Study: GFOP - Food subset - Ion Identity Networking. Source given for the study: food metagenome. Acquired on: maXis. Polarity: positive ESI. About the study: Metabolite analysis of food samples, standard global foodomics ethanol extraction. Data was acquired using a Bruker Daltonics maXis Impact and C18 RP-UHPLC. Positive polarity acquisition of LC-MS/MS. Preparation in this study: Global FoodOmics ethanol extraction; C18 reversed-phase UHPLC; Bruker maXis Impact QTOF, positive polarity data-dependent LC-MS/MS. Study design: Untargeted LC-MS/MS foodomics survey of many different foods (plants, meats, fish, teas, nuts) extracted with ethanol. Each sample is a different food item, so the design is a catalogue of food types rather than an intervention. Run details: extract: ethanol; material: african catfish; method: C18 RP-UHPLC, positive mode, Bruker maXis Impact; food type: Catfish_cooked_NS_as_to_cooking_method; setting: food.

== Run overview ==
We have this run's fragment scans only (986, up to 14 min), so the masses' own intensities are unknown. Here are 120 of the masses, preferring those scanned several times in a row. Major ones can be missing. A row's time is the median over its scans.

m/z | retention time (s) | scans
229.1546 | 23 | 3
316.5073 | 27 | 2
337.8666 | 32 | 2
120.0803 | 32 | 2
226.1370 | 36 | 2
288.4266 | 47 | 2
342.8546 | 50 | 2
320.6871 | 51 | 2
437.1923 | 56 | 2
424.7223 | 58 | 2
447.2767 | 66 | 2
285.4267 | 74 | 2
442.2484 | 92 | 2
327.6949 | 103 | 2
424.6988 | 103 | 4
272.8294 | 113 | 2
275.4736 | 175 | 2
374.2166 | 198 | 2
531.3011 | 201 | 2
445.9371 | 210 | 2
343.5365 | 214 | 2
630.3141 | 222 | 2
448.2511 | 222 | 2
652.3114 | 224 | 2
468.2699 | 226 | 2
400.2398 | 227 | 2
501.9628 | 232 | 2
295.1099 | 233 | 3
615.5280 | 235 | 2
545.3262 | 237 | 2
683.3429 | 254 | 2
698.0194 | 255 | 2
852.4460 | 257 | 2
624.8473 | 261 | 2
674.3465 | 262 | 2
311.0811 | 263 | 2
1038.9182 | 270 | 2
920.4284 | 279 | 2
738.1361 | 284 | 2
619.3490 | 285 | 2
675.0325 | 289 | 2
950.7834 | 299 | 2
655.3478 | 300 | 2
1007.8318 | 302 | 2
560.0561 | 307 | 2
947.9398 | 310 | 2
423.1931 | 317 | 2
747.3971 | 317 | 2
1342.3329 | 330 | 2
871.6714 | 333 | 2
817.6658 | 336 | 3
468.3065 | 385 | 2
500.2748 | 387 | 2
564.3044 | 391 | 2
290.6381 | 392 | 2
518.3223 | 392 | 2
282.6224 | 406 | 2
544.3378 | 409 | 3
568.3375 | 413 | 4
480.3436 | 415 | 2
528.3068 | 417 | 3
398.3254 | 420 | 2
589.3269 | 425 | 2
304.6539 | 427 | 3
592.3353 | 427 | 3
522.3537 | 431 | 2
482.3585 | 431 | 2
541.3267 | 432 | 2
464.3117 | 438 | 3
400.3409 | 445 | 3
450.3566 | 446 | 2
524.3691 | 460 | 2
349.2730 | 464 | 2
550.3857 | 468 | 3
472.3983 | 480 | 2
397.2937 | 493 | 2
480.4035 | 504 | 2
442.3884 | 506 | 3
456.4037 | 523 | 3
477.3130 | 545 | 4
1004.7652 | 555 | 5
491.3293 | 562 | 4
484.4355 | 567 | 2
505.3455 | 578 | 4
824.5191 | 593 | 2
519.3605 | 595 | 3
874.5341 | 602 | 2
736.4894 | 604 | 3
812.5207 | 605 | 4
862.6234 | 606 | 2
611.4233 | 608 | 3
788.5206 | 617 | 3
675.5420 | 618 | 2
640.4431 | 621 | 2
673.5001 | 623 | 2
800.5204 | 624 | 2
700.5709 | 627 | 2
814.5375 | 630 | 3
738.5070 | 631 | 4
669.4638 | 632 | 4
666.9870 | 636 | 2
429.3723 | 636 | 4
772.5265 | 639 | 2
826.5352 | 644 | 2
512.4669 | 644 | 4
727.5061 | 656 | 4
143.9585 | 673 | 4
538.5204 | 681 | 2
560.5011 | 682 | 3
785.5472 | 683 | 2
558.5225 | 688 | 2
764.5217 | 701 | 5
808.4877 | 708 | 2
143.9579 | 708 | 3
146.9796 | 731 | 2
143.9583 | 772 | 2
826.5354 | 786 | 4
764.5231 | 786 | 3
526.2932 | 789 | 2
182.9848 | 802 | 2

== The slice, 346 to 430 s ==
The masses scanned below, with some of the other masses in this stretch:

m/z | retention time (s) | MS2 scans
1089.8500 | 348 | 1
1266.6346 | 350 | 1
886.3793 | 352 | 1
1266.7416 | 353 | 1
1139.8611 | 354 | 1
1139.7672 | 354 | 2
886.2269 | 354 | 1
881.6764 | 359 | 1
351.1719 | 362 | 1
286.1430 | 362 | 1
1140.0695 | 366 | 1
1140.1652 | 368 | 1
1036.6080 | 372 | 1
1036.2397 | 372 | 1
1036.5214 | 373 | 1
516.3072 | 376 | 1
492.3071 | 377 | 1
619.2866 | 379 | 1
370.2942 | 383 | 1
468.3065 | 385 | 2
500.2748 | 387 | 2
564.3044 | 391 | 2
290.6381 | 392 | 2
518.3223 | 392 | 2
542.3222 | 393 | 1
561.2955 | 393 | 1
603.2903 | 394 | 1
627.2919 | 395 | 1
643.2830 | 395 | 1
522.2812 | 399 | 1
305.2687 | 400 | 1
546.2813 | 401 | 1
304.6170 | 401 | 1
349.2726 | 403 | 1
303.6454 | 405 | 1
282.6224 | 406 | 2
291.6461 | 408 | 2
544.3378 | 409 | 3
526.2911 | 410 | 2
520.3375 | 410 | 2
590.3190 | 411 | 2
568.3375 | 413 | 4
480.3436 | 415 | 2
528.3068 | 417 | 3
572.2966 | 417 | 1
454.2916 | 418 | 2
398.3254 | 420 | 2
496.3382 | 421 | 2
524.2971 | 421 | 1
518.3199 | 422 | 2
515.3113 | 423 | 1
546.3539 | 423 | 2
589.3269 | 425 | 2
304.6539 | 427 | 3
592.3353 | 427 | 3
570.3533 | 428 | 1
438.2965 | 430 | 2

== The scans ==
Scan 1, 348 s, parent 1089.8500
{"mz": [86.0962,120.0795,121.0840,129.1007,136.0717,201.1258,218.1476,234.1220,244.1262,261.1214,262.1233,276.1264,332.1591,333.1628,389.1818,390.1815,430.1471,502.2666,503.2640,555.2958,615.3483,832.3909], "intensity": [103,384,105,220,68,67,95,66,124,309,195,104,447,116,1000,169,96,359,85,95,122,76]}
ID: Small ions: 86.0962 C5H12N+.

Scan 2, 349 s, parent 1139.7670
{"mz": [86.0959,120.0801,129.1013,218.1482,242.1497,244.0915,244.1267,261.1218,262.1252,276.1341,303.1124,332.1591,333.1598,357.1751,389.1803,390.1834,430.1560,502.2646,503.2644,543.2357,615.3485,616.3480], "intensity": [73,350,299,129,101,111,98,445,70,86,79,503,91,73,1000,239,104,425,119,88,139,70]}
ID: Small ions: 86.0959 C5H12N+.

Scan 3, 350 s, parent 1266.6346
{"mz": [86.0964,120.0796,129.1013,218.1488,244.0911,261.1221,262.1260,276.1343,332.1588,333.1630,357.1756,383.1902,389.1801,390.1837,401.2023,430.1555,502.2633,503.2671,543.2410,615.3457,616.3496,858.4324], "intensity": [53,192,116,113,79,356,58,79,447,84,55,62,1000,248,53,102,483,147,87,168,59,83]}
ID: Small ions: 86.0964 C5H12N+.

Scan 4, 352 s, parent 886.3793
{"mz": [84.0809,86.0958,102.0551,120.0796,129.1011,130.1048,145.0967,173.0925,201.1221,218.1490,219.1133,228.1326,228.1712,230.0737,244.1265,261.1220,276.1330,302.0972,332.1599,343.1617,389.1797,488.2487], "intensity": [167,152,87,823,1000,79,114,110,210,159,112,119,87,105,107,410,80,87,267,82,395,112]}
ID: Small ions: 102.0551 C4H8NO2+, 86.0958 C5H12N+, 84.0809 C5H10N+. Often a marker: 84.0809 (lysine or pipecolate immonium); isomers are possible.

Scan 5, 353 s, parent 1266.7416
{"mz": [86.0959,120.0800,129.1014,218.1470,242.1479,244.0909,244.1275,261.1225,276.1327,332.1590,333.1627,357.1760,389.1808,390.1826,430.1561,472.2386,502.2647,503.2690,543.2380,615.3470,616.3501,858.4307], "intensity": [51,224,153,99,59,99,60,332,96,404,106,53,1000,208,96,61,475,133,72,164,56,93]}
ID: Small ions: 86.0959 C5H12N+.

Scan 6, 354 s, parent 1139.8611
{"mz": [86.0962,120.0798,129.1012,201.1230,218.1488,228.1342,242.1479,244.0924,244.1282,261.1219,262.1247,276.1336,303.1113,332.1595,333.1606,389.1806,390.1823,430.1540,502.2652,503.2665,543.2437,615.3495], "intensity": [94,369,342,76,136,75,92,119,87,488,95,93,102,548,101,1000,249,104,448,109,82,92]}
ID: Small ions: 86.0962 C5H12N+.

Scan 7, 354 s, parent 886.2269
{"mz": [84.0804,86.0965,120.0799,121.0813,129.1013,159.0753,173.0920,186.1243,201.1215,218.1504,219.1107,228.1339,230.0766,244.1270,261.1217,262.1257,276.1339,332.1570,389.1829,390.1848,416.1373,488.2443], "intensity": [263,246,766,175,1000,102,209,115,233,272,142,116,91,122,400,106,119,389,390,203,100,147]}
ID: Small ions: 159.0753 C6H11N2O3+, 86.0965 C5H12N+, 84.0804 C5H10N+. Often a marker: 86.0965 (leucine or isoleucine immonium), 84.0804 (lysine or pipecolate immonium); isomers are possible.

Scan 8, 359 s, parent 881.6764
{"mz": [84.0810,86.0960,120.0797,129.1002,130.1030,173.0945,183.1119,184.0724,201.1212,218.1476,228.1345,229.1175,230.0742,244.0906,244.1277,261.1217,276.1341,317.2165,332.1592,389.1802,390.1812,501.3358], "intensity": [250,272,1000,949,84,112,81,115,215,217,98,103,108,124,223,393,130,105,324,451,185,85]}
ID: Small ions: 86.0960 C5H12N+, 84.0810 C5H10N+. Often a marker: 84.0810 (lysine or pipecolate immonium); isomers are possible.

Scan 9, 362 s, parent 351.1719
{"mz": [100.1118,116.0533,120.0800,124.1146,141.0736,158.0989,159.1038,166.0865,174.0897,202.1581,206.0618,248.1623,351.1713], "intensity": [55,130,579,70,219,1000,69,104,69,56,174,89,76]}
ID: Candidate ion formulas, none certain: C18H27N2O3S+ 0.18. Small ions: 100.1118 C6H14N+.

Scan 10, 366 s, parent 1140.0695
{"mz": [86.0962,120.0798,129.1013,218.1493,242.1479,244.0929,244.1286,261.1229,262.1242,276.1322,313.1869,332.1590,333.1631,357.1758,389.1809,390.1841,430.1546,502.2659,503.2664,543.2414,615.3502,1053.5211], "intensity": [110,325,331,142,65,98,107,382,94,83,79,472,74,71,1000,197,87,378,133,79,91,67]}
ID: Small ions: 86.0962 C5H12N+.

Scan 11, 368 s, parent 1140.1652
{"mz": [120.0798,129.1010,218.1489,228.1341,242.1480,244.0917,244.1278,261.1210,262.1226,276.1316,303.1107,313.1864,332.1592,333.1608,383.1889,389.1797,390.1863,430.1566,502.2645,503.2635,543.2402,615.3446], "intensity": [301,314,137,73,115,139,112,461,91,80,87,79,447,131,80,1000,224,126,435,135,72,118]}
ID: No confident match or formula.

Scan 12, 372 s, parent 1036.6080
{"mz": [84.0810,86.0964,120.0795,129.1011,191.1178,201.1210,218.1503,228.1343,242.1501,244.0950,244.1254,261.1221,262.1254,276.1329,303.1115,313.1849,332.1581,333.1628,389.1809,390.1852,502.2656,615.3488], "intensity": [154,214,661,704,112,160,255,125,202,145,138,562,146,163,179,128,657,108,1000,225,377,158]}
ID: Small ions: 86.0964 C5H12N+, 84.0810 C5H10N+. Often a marker: 86.0964 (leucine or isoleucine immonium), 84.0810 (lysine or pipecolate immonium); isomers are possible.

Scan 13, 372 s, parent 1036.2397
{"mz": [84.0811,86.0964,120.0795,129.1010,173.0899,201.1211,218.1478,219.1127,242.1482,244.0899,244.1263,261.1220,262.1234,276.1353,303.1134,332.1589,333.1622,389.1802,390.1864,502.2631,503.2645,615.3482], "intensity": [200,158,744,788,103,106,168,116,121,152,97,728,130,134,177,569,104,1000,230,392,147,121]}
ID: Small ions: 86.0964 C5H12N+, 84.0811 C5H10N+. Often a marker: 86.0964 (leucine or isoleucine immonium), 84.0811 (lysine or pipecolate immonium); isomers are possible.

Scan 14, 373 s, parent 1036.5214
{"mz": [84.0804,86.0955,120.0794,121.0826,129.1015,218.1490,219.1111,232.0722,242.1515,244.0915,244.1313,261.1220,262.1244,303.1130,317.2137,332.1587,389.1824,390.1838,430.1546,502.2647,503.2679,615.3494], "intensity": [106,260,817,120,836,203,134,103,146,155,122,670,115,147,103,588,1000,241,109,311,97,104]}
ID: Small ions: 86.0955 C5H12N+, 84.0804 C5H10N+. Often a marker: 86.0955 (leucine or isoleucine immonium); isomers are possible.

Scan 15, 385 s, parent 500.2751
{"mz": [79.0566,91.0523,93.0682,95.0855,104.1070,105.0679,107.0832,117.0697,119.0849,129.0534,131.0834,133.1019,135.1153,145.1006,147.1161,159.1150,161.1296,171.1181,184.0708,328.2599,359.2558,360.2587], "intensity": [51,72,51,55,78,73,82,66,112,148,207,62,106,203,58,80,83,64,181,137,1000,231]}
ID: Composition C25H43NO7P+; not identified further. Class: Glycerophospholipids.
Fragment ions:
- 95.0855 C7H11+
- 104.1070 C5H14NO+
- 117.0697 C9H9+
- 119.0849 C9H11+
- 129.0534 C6H9O3+
- 135.1153 C10H15+
- 145.1006 C11H13+
- 147.1161 C11H15+
- 159.1150 C12H15+
- 328.2599 C22H34NO+
- 359.2558 C23H35O3+

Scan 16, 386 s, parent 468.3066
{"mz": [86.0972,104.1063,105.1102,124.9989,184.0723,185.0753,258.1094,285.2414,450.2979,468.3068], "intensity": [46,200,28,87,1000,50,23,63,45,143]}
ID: lysophosphatidylcholine; LPC 14:0; C22H46NO7P; [M+H]+.
Fragment ions:
- 104.1063 C5H14NO+
- 124.9989 C2H6O4P+
- 184.0723 C5H15NO4P+
- 285.2414 C17H33O3+
- 450.2979 C22H45NO6P+
- 468.3068 precursor

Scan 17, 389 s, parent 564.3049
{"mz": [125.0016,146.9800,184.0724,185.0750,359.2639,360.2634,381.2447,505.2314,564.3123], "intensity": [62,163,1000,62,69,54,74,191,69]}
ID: Composition C28H48NNaO7P+; not identified further. Class: Glycerophospholipids.
Fragment ions:
- 146.9800 C2H5NaO4P+
- 505.2314 C25H39NaO7P+

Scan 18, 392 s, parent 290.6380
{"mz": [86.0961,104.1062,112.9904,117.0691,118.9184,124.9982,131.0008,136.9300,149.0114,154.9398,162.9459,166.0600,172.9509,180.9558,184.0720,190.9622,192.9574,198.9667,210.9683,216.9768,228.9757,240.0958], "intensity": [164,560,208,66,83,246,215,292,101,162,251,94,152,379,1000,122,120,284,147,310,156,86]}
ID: Small ions: 86.0961 C5H12N+.

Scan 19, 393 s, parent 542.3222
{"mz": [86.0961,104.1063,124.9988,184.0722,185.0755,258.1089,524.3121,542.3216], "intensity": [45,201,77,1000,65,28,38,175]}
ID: Lipid: LPC 20:5 (C28H48NO7P, [M+H]+). Double-bond position and branching are not determined.
Fragment ions:
- 86.0961 C5H12N+
- 104.1063 C5H14NO+
- 124.9988 C2H6O4P+
- 184.0722 C5H15NO4P+
- 542.3216 precursor

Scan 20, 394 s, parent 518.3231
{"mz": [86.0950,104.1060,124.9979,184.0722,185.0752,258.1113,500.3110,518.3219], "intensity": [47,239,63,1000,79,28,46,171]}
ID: lysophosphatidylcholine; LPC 18:3; C26H48NO7P; [M+H]+.
Fragment ions:
- 86.0950 C5H12N+
- 104.1060 C5H14NO+
- 184.0722 C5H15NO4P+
- 500.3110 C26H47NO6P+
- 518.3219 precursor

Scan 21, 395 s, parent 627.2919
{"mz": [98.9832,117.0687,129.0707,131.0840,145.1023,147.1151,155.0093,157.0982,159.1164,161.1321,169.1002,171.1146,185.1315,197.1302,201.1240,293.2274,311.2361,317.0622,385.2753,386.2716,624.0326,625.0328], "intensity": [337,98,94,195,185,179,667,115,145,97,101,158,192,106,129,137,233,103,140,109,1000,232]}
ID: Small ions: 169.1002 C13H13+, 161.1321 C12H17+, 159.1164 C12H15+, 131.0840 C10H11+, 117.0687 C9H9+.

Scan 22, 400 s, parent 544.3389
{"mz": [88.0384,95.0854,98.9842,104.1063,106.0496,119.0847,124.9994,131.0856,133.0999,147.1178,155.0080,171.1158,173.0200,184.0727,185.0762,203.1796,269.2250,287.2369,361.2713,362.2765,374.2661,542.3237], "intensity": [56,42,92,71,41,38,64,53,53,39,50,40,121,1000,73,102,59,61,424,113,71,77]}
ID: [M+H]+ of LPC 20:4, C28H50NO7P (rule-based lipid annotation).
Fragment ions:
- 88.0384 C3H6NO2+
- 95.0854 C7H11+
- 98.9842 H4O4P+
- 104.1063 C5H14NO+
- 106.0496 C3H8NO3+
- 124.9994 C2H6O4P+
- 131.0856 C10H11+
- 133.0999 C10H13+
- 173.0200 C3H10O6P+
- 184.0727 C5H15NO4P+
- 203.1796 C15H23+
- 269.2250 C20H29+
- 287.2369 C20H31O+
- 361.2713 C23H37O3+
- 374.2661 C23H36NO3+

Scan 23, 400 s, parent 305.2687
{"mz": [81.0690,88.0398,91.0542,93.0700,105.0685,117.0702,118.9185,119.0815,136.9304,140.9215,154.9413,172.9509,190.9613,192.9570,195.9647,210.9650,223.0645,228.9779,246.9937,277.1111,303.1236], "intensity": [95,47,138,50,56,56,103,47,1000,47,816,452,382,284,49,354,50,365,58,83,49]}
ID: Small ions: 105.0685 C8H9+, 93.0700 C7H9+, 91.0542 C7H7+, 81.0690 C6H9+.

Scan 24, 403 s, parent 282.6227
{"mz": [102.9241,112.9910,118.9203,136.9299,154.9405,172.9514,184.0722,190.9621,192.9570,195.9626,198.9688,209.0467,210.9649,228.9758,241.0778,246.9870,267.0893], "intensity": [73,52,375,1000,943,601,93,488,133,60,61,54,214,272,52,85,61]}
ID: Reads as inorganic or metal-containing ion.

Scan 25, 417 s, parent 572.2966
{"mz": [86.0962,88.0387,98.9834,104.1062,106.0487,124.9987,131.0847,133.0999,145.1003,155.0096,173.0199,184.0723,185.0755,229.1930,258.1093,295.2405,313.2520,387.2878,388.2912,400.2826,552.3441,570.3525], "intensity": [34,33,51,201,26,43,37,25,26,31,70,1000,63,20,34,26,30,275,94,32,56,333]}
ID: A weak lead: LPS 22:5, C28H46NO9P, [M+H]+.
Fragment ions:
- 98.9834 H4O4P+
- 104.1062 C5H14NO+
- 124.9987 C2H6O4P+
- 173.0199 C3H10O6P+
- 184.0723 C5H15NO4P+
- 387.2878 C25H39O3+

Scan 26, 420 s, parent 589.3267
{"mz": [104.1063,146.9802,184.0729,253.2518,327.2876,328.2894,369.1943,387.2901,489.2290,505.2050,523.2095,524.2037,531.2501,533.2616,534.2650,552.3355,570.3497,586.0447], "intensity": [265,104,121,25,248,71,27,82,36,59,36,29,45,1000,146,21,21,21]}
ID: Neutral losses: C4H8 to 533.2616. Small ions: 104.1063 C5H14NO+. Often a marker: 104.1063 (choline); isomers are possible.

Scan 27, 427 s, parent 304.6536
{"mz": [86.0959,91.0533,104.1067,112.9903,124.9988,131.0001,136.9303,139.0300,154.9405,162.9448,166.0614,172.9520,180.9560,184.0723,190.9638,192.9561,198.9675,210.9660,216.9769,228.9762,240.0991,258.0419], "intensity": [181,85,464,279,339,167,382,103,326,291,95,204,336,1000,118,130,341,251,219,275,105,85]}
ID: Small ions: 104.1067 C5H14NO+, 91.0533 C7H7+, 86.0959 C5H12N+. Often a marker: 104.1067 (choline); isomers are possible.

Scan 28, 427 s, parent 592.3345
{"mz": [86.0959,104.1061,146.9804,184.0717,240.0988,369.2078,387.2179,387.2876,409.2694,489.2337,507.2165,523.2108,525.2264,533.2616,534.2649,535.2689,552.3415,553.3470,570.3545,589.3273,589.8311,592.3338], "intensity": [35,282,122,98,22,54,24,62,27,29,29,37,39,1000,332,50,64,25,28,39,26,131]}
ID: A weak lead: LPC 22:5, C30H52NO7P, [M+Na]+.
Fragment ions:
- 104.1061 C5H14NO+
- 146.9804 C2H5NaO4P+
- 387.2876 C25H39O3+
- 533.2616 C27H43NaO7P+

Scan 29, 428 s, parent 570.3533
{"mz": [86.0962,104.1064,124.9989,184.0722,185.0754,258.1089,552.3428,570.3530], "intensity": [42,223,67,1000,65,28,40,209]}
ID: Comes out with scan 28, and the two masses fit one molecule, C30H52NO7P, as [M+Na]+ there and [M+H]+ here. Fragments are those of a lysophosphatidylcholine. Mass fits LPC 22:5, C30H52NO7P, as [M+H]+.
Fragment ions:
- 86.0962 C5H12N+
- 104.1064 C5H14NO+
- 124.9989 C2H6O4P+
- 184.0722 C5H15NO4P+
- 570.3530 precursor

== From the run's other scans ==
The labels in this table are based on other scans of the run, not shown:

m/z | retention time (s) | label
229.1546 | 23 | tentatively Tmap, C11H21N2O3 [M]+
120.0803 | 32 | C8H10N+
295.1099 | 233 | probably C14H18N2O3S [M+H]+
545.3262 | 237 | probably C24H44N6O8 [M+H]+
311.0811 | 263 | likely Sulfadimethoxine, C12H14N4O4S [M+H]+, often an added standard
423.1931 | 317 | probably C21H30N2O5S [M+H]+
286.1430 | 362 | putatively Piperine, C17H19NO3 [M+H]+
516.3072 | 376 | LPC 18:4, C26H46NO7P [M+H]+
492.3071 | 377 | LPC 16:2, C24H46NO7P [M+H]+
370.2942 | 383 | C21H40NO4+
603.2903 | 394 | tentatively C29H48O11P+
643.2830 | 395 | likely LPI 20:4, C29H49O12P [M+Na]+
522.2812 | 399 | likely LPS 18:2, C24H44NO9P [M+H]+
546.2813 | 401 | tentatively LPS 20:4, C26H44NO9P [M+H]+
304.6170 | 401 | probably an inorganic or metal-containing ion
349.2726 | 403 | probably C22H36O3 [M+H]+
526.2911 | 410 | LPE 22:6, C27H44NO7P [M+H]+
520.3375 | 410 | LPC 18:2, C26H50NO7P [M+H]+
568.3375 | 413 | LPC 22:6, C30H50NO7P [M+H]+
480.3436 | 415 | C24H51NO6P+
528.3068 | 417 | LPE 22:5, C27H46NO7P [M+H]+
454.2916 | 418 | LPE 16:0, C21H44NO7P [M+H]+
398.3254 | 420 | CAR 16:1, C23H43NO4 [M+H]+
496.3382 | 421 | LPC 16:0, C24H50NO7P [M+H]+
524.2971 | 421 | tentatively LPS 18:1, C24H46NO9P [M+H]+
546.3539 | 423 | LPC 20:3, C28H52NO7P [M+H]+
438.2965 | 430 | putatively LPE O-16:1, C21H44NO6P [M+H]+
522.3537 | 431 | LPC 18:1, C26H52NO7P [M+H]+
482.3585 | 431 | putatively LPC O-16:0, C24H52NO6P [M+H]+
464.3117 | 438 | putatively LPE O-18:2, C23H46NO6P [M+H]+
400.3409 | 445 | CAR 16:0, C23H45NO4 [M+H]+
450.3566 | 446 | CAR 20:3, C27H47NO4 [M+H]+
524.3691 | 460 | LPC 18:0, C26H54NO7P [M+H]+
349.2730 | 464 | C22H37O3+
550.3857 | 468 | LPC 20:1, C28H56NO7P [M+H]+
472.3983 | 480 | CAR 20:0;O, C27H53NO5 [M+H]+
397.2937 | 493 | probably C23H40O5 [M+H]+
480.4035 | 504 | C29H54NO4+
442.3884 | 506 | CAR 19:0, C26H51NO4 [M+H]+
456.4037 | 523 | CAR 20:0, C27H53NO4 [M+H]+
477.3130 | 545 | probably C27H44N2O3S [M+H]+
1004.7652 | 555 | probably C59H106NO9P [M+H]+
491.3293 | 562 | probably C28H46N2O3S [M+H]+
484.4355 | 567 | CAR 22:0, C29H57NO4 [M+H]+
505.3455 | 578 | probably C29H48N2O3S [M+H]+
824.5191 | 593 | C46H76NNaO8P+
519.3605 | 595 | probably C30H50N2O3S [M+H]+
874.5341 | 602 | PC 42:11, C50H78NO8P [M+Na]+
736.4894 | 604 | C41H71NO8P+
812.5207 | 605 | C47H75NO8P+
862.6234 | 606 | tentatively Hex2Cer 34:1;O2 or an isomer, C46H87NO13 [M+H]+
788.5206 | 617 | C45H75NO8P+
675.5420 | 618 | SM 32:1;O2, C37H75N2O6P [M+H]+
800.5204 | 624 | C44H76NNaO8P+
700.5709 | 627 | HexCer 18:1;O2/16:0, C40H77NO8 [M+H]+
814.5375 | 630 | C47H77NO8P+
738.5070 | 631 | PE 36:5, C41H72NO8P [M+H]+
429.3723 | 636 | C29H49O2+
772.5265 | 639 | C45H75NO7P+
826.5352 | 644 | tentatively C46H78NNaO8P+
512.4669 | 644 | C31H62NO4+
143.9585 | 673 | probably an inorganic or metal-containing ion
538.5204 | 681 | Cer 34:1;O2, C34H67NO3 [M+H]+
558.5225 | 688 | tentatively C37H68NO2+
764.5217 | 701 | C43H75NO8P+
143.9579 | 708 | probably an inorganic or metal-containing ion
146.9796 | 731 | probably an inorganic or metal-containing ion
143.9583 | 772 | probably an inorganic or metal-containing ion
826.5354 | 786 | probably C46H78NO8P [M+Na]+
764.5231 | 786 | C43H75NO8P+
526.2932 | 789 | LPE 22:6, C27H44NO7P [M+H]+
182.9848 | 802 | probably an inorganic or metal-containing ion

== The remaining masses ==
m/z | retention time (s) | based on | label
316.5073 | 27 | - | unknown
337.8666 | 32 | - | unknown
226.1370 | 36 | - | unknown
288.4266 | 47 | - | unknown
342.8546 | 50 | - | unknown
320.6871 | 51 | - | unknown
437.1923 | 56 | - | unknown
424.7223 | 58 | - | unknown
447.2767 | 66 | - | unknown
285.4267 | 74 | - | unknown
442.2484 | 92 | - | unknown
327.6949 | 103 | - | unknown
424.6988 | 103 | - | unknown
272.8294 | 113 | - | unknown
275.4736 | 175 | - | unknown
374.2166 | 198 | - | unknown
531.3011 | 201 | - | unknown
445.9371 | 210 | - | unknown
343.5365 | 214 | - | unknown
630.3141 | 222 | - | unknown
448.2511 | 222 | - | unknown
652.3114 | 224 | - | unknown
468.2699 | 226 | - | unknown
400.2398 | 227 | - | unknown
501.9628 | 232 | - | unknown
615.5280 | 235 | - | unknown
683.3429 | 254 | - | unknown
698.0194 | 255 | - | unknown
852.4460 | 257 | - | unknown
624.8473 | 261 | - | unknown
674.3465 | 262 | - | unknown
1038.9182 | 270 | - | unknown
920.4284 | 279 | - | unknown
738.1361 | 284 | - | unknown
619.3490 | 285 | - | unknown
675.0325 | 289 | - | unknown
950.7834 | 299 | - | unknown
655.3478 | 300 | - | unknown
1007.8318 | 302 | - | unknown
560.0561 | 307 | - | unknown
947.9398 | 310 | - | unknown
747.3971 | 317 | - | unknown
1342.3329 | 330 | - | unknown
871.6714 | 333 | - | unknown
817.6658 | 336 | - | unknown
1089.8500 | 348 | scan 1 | unknown
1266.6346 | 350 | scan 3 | unknown
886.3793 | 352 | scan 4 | unknown
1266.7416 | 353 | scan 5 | unknown
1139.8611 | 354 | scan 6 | unknown
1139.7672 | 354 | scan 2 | unknown
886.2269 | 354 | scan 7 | unknown
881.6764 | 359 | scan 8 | unknown
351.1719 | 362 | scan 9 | unknown
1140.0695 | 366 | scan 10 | unknown
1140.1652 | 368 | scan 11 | unknown
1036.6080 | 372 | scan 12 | unknown
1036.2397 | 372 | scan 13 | unknown
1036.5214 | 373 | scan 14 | unknown
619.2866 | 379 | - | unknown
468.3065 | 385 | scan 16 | LPC 14:0, C22H46NO7P [M+H]+
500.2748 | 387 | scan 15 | C25H43NO7P+
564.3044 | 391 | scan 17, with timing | probably [M+Na]+ of the molecule that gives 542.3222 (LPC 20:5)
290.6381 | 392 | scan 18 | unknown
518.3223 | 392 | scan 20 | LPC 18:3, C26H48NO7P [M+H]+
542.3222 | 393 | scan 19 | LPC 20:5, C28H48NO7P [M+H]+
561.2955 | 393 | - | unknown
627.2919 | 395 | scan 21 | unknown
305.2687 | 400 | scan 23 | unknown
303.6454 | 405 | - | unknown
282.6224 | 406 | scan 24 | probably an inorganic or metal-containing ion
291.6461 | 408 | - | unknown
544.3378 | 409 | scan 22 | LPC 20:4, C28H50NO7P [M+H]+
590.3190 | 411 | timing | probably [M+Na]+ of the molecule that gives 568.3375 (LPC 22:6)
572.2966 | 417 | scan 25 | tentatively LPS 22:5, C28H46NO9P [M+H]+
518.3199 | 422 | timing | probably [M+Na]+ of the molecule that gives 496.3382 (LPC 16:0)
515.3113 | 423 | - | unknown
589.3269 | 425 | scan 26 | unknown
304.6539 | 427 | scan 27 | unknown
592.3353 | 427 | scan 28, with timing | probably [M+Na]+ of the molecule that gives 570.3533 (LPC 22:5)
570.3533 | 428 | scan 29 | LPC 22:5, C30H52NO7P [M+H]+
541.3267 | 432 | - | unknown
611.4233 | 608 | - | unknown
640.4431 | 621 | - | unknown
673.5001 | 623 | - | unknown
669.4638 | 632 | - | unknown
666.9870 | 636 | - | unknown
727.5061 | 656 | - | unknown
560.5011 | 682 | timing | probably [M+Na]+ of the molecule that gives 538.5204 (Cer 34:1;O2)
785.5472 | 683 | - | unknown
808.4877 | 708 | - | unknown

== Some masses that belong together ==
- At 393 s, 2 masses probably come from one molecule, LPC 20:5 (C28H48NO7P): 542.3222 [M+H]+ and 564.3044 [M+Na]+.
- At 413 s, 2 masses probably come from one molecule, LPC 22:6 (C30H50NO7P): 568.3375 [M+H]+ and 590.3190 [M+Na]+.
- At 421 s, 2 masses probably come from one molecule, LPC 16:0 (C24H50NO7P): 496.3382 [M+H]+ and 518.3199 [M+Na]+.
- At 428 s, 2 masses probably come from one molecule, LPC 22:5 (C30H52NO7P): 570.3533 [M+H]+ and 592.3353 [M+Na]+.
- At 681 s, 2 masses probably come from one molecule, Cer 34:1;O2 (C34H67NO3): 538.5204 [M+H]+ and 560.5011 [M+Na]+.